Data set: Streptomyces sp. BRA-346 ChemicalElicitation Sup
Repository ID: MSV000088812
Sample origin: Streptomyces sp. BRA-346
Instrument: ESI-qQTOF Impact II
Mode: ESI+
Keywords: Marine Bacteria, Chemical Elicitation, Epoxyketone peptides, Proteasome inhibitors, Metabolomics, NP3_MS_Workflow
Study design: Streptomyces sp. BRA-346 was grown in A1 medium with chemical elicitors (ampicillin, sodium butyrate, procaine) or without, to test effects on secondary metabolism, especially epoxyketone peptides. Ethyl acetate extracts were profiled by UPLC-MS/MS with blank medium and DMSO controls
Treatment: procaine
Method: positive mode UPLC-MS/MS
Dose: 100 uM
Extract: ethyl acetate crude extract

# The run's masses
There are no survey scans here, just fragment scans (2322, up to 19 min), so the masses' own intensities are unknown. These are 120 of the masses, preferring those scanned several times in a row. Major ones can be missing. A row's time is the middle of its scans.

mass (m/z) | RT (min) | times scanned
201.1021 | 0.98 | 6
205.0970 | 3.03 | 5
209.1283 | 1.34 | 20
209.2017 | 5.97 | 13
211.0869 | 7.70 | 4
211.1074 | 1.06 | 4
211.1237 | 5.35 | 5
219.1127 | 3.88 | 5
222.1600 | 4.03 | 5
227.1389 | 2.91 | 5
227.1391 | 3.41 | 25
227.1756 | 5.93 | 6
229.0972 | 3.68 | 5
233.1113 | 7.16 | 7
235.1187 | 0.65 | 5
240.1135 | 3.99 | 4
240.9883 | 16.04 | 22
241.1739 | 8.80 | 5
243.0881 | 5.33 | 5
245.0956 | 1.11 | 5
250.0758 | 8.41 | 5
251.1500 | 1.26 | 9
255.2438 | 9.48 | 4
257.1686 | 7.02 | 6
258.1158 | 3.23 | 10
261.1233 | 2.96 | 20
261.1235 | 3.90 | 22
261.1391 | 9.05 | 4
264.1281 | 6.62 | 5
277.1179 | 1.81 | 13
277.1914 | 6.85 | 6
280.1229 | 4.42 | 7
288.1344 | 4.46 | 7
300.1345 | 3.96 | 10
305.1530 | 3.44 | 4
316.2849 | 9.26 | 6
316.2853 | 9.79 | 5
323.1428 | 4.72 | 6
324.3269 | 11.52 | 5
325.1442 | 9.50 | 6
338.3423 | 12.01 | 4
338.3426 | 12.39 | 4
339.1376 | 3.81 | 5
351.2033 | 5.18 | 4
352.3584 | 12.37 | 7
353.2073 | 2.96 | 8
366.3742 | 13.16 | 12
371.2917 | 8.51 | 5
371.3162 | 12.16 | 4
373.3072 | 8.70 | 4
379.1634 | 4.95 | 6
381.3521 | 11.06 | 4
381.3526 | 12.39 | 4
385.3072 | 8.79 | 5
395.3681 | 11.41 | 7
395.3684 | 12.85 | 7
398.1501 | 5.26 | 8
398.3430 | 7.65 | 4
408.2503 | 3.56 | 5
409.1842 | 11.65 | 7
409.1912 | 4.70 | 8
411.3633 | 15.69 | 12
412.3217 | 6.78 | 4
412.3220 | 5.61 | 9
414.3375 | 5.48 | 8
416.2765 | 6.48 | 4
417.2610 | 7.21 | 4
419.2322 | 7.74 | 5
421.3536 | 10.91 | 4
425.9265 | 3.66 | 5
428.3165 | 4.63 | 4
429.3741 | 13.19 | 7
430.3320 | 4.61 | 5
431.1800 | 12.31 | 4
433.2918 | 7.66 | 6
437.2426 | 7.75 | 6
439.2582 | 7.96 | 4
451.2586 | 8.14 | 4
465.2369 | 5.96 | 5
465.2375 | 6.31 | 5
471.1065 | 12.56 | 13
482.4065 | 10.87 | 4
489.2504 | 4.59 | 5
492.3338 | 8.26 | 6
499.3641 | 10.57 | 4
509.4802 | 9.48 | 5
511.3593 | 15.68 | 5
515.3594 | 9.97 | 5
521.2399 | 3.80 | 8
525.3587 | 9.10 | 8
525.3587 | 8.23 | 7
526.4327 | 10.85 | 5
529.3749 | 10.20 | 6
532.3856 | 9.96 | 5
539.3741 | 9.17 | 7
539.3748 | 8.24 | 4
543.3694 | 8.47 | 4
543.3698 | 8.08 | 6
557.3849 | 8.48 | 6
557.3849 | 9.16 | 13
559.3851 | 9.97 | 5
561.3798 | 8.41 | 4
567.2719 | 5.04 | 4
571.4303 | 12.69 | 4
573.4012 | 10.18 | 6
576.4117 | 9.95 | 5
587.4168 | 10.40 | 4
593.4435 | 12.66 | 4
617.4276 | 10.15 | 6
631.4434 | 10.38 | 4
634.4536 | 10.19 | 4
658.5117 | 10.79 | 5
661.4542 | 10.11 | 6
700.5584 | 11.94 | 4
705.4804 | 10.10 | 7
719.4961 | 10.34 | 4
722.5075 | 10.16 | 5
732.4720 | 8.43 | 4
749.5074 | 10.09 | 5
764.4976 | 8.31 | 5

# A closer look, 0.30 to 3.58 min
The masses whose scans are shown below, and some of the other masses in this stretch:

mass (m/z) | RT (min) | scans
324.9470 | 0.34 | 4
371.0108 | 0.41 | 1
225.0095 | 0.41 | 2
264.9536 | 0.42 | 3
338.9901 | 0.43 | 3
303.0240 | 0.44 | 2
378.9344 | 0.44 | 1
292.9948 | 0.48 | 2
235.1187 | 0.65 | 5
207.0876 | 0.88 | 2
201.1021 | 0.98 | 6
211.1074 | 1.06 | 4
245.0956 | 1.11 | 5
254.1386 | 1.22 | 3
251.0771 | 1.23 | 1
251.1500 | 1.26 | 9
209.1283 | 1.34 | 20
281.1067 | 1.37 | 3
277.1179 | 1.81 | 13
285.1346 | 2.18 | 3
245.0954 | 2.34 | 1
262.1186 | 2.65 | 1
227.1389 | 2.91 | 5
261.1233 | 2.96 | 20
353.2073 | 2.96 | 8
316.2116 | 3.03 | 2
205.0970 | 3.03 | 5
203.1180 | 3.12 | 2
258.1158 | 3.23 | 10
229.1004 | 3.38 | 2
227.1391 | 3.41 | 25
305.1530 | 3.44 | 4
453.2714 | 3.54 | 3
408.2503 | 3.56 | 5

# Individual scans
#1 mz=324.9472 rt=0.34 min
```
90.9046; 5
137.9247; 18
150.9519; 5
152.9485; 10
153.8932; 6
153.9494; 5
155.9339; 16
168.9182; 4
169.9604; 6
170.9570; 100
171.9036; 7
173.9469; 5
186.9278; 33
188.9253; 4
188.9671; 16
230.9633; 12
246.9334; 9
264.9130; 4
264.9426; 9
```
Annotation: Reads as inorganic or metal-containing ion.

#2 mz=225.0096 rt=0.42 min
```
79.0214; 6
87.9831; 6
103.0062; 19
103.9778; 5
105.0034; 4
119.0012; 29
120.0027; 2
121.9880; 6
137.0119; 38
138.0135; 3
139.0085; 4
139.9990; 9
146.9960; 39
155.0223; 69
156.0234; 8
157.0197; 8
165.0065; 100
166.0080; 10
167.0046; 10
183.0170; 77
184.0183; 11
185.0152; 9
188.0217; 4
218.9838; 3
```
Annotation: Likely formula C7H10N2O2S ([M+K]+, ion C7H10KN2O2S+).
Peaks:
- 79.0214: C2H7OS+
- 119.0012: C4H4KN2+
- 137.0119: C4H6KN2O+ (loss of C3H4OS)
- 146.9960: C5H4KN2O+ (loss of C2H6OS)
- 155.0223: C4H8KN2O2+ (loss of C3H2S)
- 165.0065: C5H6KN2O2+ (loss of C2H4S)
- 167.0046: C5H8KN2S+ (loss of C2H2O2)

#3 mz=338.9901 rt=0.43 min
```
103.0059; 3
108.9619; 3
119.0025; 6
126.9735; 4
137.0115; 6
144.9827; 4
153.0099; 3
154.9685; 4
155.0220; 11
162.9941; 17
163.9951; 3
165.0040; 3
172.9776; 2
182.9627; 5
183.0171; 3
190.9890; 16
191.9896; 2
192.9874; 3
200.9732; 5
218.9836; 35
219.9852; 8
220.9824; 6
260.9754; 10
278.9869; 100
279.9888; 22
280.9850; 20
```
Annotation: Reads as inorganic or metal-containing ion.

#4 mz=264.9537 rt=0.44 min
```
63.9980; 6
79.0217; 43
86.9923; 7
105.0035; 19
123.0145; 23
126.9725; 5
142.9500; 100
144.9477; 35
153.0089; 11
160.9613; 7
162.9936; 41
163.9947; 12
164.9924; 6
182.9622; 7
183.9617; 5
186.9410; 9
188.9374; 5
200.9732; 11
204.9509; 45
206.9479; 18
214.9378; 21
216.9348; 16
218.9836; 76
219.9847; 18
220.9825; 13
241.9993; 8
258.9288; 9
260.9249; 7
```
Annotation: Reads as inorganic or metal-containing ion.

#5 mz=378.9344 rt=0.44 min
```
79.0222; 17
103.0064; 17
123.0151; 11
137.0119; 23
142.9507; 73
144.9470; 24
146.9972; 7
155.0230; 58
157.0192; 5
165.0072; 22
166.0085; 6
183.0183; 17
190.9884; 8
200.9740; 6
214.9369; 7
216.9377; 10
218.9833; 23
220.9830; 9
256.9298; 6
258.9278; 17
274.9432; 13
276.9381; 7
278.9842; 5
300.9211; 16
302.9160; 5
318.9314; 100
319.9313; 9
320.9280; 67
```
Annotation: Reads as inorganic or metal-containing ion.

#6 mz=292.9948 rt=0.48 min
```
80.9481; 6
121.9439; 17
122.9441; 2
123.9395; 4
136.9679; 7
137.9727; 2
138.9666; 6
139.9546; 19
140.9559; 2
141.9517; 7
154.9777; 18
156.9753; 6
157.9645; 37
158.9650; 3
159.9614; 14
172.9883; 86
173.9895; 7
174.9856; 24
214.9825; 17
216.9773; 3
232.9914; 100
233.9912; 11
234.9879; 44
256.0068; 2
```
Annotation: Reads as inorganic or metal-containing ion.

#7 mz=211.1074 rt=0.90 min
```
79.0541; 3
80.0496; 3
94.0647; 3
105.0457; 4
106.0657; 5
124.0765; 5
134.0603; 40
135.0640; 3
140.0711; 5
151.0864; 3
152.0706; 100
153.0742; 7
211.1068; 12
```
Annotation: Likely formula C10H14N2O3 ([M+H]+, ion C10H15N2O3+). A better scan would help confirm this.
Possible structures for C10H14N2O3 [M+H]+ (probability):
- 43% Cyclic-Pro-hyp, O=C1C2CC(O)CN2C(=O)C2CCCN12
- 57% none of these
Peaks:
- 105.0457: C6H5N2+
- 106.0657: C7H8N+
- 124.0765: C7H10NO+ (loss of C3H5NO2)
- 134.0603: C8H8NO+ (loss of C2H7NO2)
- 140.0711: C7H10NO2+ (loss of C3H5NO)
- 152.0706: C8H10NO2+ (loss of C2H5NO)
- 211.1068: C10H15N2O3+ (precursor)

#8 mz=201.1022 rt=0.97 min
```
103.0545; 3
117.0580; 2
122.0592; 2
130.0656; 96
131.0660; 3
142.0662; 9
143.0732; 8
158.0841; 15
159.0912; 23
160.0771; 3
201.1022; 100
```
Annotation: Tentatively N-(quinolin-4-ylmethyl)acetamide, CC(=O)NCc1ccnc2ccccc12 (C12H12N2O, [M+H]+). Likely class: Quinolines and derivatives.
Possible structures for C12H12N2O [M+H]+ (probability):
- 69% N-(quinolin-4-ylmethyl)acetamide, CC(=O)NCc1ccnc2ccccc12
- 31% none of these
Peaks:
- 130.0656: C9H8N+ (loss of C3H5NO)
- 142.0662: C10H8N+ (loss of C2H5NO)
- 158.0841: C10H10N2+•
- 201.1022: C12H13N2O+ (precursor)

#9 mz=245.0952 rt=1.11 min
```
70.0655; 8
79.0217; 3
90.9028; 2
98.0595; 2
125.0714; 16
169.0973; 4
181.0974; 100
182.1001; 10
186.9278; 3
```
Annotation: Tentatively Cyclo(L-Pro-OMet), C[S+]([O-])CCC1NC(=O)C2CCCN2C1=O or a related isomer (C10H16N2O3S, [M+H]+). Likely class: Carboxylic acids and derivatives.
Peaks:
- 70.0655: C4H8N+
- 125.0714: C6H9N2O+
- 169.0973: C8H13N2O2+ (loss of C2H4OS)
- 181.0974: C9H13N2O2+ (loss of CH4OS)

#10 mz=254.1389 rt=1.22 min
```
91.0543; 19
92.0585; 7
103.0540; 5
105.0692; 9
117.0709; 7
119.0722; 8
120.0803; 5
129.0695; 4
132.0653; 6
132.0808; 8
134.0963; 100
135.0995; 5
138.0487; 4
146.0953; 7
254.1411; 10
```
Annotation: By mass alone: 117.0709 C9H9+, 91.0543 C7H7+. Commonly read as 91.0543 (benzyl or tropylium), though other structures fit.

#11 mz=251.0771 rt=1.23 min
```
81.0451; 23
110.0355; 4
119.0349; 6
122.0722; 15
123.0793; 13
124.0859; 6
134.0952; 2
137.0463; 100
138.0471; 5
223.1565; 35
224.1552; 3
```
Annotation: Best ion formula, uncertain: C10H11N4O4+. A better scan would help confirm this.
Peaks:
- 81.0451: C4H5N2+
- 110.0355: C4H4N3O+
- 122.0722: C6H8N3+
- 123.0793: C6H9N3+•
- 137.0463: C5H5N4O+

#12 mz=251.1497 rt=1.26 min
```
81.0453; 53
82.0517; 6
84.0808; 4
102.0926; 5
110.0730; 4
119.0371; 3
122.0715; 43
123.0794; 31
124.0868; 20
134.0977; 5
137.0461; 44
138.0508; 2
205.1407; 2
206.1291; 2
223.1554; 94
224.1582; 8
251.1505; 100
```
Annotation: Likely formula C12H18N4O2 ([M+H]+, ion C12H19N4O2+). Likely class: Diazines.
Possible structures for C12H18N4O2 [M+H]+ (probability):
- 19% CC(=CCCO)N(C=O)Cc1cnc(C)nc1N
- 9% CCC(=O)C(C)N(C=O)Cc1cnc(C)nc1N (in silico)
- 72% none of these
Peaks:
- 81.0453: C4H5N2+
- 102.0926: C5H12NO+
- 122.0715: C6H8N3+
- 123.0794: C6H9N3+•
- 124.0868: C6H10N3+
- 134.0977: C9H12N+
- 137.0461: C5H5N4O+
- 251.1505: C12H19N4O2+ (precursor)

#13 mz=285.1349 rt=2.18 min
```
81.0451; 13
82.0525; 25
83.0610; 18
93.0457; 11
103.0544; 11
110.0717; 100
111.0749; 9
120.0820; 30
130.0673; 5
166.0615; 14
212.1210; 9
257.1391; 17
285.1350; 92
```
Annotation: Tentatively CYCLO(-HIS-PHE), O=C1NC(Cc2cnc[nH]2)C(=O)NC1Cc1ccccc1 or a related isomer (C15H16N4O2, [M+H]+).
Peaks:
- 81.0451: C4H5N2+
- 83.0610: C4H7N2+
- 93.0457: C5H5N2+
- 103.0544: C8H7+
- 110.0717: C5H8N3+
- 120.0820: C8H10N+
- 166.0615: C7H8N3O2+
- 285.1350: C15H17N4O2+ (precursor)

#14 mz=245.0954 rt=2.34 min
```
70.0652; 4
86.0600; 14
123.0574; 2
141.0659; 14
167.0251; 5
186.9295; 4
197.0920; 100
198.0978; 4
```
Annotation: Neutral losses: CH4S to 197.0920. By mass alone: 86.0600 C4H8NO+.

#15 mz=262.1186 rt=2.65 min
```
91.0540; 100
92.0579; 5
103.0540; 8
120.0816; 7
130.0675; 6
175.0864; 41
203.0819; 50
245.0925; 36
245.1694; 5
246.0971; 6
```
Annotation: Likely formula C13H15N3O3 ([M+H]+, ion C13H16N3O3+).
Possible structures for C13H15N3O3 [M+H]+ (probability):
- 21% 2-[(2S,5S)-5-benzyl-3,6-dioxopiperazin-2-yl]acetamide, NC(=O)CC1NC(=O)C(Cc2ccccc2)NC1=O (in silico)
- 79% none of these
Peaks:
- 91.0540: C7H7+
- 103.0540: C8H7+
- 120.0816: C8H10N+
- 203.0819: C11H11N2O2+ (loss of C2H5NO)

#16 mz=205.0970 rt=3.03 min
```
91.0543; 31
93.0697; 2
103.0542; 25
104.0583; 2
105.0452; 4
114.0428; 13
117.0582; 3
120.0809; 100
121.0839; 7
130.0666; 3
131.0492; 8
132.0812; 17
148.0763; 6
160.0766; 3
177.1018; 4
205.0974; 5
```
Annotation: Tentatively O=C1CNC(=O)C(Cc2ccccc2)N1 or a related isomer (C11H12N2O2, [M+H]+). Likely class: Carboxylic acids and derivatives.
Peaks:
- 91.0543: C7H7+
- 103.0542: C8H7+
- 105.0452: C6H5N2+
- 120.0809: C8H10N+ (loss of C3H3NO2)
- 131.0492: C9H7O+ (loss of C2H6N2O)
- 132.0812: C9H10N+ (loss of C2H3NO2)
- 148.0763: C9H10NO+ (loss of C2H3NO)
- 205.0974: C11H13N2O2+ (precursor)

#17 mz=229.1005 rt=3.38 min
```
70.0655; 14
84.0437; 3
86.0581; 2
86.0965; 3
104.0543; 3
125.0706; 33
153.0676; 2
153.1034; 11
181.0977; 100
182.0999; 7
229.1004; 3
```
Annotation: Tentatively cyclo(methionylpropyl), CSCCC1NC(=O)C2CCCN2C1=O or a related isomer (C10H16N2O2S, [M+H]+).
Peaks:
- 70.0655: C4H8N+
- 153.1034: C8H13N2O+ (loss of C2H4OS)
- 181.0977: C9H13N2O2+ (loss of CH4S)
- 229.1004: C10H17N2O2S+ (precursor)

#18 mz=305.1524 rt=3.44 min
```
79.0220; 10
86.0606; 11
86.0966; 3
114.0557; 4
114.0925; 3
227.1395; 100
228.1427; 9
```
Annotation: By mass alone: 86.0606 C4H8NO+. Ranked ion formulas (unconfirmed): C13H25N2O4S+ 0.19.

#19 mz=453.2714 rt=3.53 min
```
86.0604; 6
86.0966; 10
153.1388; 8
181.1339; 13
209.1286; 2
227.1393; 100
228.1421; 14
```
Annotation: Ion formula C22H37N4O6+; adduct and structure open.

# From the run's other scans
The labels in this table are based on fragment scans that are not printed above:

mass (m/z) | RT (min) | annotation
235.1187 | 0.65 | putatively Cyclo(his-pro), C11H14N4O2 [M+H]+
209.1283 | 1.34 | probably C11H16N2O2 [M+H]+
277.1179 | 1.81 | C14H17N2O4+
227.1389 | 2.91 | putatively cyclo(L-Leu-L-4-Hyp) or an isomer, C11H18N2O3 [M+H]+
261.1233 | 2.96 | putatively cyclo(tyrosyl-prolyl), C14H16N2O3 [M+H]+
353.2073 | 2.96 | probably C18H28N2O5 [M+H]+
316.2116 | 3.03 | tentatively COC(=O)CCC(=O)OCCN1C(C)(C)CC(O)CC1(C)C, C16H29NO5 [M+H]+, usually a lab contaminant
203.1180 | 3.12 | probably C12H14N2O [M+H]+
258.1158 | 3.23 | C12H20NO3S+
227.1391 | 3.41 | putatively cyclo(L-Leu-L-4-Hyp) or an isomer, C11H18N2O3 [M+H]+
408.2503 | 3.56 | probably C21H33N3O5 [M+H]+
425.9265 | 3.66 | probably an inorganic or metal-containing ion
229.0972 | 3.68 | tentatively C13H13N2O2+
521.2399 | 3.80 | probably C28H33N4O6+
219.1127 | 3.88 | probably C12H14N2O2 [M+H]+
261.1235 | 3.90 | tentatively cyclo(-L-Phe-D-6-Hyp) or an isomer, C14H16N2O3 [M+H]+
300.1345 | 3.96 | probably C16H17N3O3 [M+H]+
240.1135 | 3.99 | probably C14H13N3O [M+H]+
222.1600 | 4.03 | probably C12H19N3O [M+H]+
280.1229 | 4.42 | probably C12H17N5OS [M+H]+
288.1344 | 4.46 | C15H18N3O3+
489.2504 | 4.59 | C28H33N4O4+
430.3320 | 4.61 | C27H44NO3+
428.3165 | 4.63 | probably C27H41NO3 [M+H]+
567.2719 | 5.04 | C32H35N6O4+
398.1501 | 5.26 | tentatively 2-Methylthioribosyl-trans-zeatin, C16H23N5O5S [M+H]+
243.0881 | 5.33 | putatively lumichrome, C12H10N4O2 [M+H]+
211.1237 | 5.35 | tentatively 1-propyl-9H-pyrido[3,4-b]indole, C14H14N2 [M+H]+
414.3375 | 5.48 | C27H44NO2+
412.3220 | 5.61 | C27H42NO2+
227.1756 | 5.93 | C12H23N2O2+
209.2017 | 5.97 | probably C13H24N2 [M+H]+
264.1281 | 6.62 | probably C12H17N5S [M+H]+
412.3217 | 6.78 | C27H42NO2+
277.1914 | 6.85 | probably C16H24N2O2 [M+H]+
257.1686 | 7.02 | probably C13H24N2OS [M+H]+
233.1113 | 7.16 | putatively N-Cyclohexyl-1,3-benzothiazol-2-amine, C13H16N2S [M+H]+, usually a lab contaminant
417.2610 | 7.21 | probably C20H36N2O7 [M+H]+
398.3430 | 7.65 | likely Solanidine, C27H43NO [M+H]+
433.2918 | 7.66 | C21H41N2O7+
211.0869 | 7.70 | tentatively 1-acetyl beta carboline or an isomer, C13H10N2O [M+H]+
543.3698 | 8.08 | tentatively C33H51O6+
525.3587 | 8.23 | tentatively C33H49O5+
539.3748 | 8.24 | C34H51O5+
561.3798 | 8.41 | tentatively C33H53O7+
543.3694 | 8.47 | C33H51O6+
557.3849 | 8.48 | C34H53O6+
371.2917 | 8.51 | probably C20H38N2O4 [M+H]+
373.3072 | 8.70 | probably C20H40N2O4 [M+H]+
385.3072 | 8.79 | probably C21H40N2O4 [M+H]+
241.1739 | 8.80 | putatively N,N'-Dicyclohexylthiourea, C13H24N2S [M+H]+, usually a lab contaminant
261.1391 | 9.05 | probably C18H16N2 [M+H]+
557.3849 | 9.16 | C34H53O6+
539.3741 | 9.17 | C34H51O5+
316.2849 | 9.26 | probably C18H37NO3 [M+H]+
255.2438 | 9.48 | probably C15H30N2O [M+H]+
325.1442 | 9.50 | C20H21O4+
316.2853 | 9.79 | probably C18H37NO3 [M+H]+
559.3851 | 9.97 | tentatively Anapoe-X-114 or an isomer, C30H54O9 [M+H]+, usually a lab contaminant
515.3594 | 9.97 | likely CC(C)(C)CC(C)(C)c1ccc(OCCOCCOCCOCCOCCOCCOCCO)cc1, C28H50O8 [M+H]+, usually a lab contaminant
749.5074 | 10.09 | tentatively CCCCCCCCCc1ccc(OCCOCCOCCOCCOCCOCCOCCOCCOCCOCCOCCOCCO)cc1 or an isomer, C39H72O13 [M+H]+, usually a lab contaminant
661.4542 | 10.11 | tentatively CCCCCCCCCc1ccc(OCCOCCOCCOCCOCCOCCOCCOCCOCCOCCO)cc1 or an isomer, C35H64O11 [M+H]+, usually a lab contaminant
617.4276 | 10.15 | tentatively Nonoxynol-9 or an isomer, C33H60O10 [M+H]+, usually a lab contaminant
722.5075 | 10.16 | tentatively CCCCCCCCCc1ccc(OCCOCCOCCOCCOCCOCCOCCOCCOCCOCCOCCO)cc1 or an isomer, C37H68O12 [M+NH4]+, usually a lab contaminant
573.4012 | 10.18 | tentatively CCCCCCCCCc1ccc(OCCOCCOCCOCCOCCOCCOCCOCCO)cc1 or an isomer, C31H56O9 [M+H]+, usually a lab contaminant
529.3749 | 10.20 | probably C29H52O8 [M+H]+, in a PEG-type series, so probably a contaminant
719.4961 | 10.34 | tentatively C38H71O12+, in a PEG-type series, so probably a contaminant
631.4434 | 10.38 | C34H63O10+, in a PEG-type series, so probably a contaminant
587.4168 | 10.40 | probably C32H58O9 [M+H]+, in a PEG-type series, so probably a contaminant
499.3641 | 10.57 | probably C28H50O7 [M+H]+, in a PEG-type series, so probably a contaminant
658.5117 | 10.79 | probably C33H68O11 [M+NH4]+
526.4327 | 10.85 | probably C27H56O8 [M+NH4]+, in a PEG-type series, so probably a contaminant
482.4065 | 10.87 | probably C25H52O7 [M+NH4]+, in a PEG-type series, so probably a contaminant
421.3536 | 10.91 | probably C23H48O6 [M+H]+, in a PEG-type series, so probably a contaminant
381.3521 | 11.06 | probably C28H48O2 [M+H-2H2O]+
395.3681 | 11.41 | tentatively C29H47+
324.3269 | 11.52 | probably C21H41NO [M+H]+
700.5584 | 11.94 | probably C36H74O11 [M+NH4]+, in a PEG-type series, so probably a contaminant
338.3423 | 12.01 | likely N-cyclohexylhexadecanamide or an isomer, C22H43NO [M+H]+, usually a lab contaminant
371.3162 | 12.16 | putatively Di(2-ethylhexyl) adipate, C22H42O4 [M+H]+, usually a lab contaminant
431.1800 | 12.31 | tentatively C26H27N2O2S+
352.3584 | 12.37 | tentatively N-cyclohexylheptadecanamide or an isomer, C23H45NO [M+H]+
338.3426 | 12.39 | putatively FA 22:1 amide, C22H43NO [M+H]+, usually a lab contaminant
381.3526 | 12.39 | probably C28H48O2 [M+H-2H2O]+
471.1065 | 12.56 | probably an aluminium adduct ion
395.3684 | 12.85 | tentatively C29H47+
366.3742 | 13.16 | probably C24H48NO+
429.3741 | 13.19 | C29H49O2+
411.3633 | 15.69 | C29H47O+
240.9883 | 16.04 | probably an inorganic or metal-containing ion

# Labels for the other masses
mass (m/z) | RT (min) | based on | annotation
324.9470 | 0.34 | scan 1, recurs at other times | probably an inorganic or metal-containing ion (perhaps background, or a peak's tail)
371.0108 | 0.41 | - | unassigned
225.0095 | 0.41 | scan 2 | probably C7H10N2O2S [M+K]+
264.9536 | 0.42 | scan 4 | probably an inorganic or metal-containing ion
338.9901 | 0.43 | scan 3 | probably an inorganic or metal-containing ion
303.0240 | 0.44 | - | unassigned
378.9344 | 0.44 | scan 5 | probably an inorganic or metal-containing ion
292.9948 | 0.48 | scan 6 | probably an inorganic or metal-containing ion
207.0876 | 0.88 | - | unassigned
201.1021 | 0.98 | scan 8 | tentatively N-(quinolin-4-ylmethyl)acetamide, C12H12N2O [M+H]+
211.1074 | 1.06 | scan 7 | probably C10H14N2O3 [M+H]+
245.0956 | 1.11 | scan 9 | tentatively Cyclo(L-Pro-OMet) or an isomer, C10H16N2O3S [M+H]+
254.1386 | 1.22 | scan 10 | unassigned
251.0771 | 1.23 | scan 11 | tentatively C10H11N4O4+
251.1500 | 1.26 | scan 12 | probably C12H18N4O2 [M+H]+
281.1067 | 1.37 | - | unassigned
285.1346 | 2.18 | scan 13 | tentatively CYCLO(-HIS-PHE) or an isomer, C15H16N4O2 [M+H]+
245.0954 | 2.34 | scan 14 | unassigned
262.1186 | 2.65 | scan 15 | probably C13H15N3O3 [M+H]+
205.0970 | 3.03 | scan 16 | tentatively O=C1CNC(=O)C(Cc2ccccc2)N1 or an isomer, C11H12N2O2 [M+H]+
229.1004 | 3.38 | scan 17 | tentatively cyclo(methionylpropyl) or an isomer, C10H16N2O2S [M+H]+
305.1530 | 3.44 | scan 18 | unassigned
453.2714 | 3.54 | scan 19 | probably C22H37N4O6+
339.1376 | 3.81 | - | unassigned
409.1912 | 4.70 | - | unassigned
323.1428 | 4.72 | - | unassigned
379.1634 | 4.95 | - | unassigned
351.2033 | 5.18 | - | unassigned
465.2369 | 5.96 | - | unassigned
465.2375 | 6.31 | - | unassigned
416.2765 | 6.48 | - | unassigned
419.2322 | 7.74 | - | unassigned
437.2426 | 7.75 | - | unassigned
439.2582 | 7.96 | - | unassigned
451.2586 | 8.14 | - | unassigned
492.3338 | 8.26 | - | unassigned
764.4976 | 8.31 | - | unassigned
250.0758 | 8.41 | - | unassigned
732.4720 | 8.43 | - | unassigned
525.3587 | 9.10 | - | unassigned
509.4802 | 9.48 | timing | probably [2M+H]+ of the molecule that gives 255.2438 (C15H30N2O)
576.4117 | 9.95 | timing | probably [M+NH4]+ of the molecule that gives 559.3851 (tentatively Anapoe-X-114 or an isomer), usually a lab contaminant
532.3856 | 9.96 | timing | probably [M+NH4]+ of the molecule that gives 515.3594 (C28H50O8), usually a lab contaminant
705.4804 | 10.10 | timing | probably [M+H]+ of the molecule that gives 722.5075 (C37H68O12), usually a lab contaminant
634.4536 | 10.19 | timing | probably [M+NH4]+ of the molecule that gives 617.4276 (tentatively Nonoxynol-9 or an isomer), usually a lab contaminant
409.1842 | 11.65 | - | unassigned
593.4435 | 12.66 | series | probably an ethoxylated polymer, in a series with steps of C2H4O
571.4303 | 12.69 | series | probably an ethoxylated polymer, in a series with steps of C2H4O
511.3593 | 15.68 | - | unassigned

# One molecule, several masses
- At 9.48 min, 2 masses probably come from one molecule, C15H30N2O: 255.2438 [M+H]+ and 509.4802 [2M+H]+.
- At 9.97 min, 2 masses probably come from one molecule, tentatively Anapoe-X-114 or an isomer (C30H54O9), usually a lab contaminant: 559.3851 [M+H]+ and 576.4117 [M+NH4]+.
- At 9.97 min, 2 masses probably come from one molecule, likely CC(C)(C)CC(C)(C)c1ccc(OCCOCCOCCOCCOCCOCCOCCO)cc1 (C28H50O8), usually a lab contaminant: 515.3594 [M+H]+ and 532.3856 [M+NH4]+.
- At 10.15 min, 2 masses probably come from one molecule, tentatively Nonoxynol-9 or an isomer (C33H60O10), usually a lab contaminant: 617.4276 [M+H]+ and 634.4536 [M+NH4]+.
- At 10.16 min, 2 masses probably come from one molecule, tentatively CCCCCCCCCc1ccc(OCCOCCOCCOCCOCCOCCOCCOCCOCCOCCOCCO)cc1 or an isomer (C37H68O12), usually a lab contaminant: 722.5075 [M+NH4]+ and 705.4804 [M+H]+.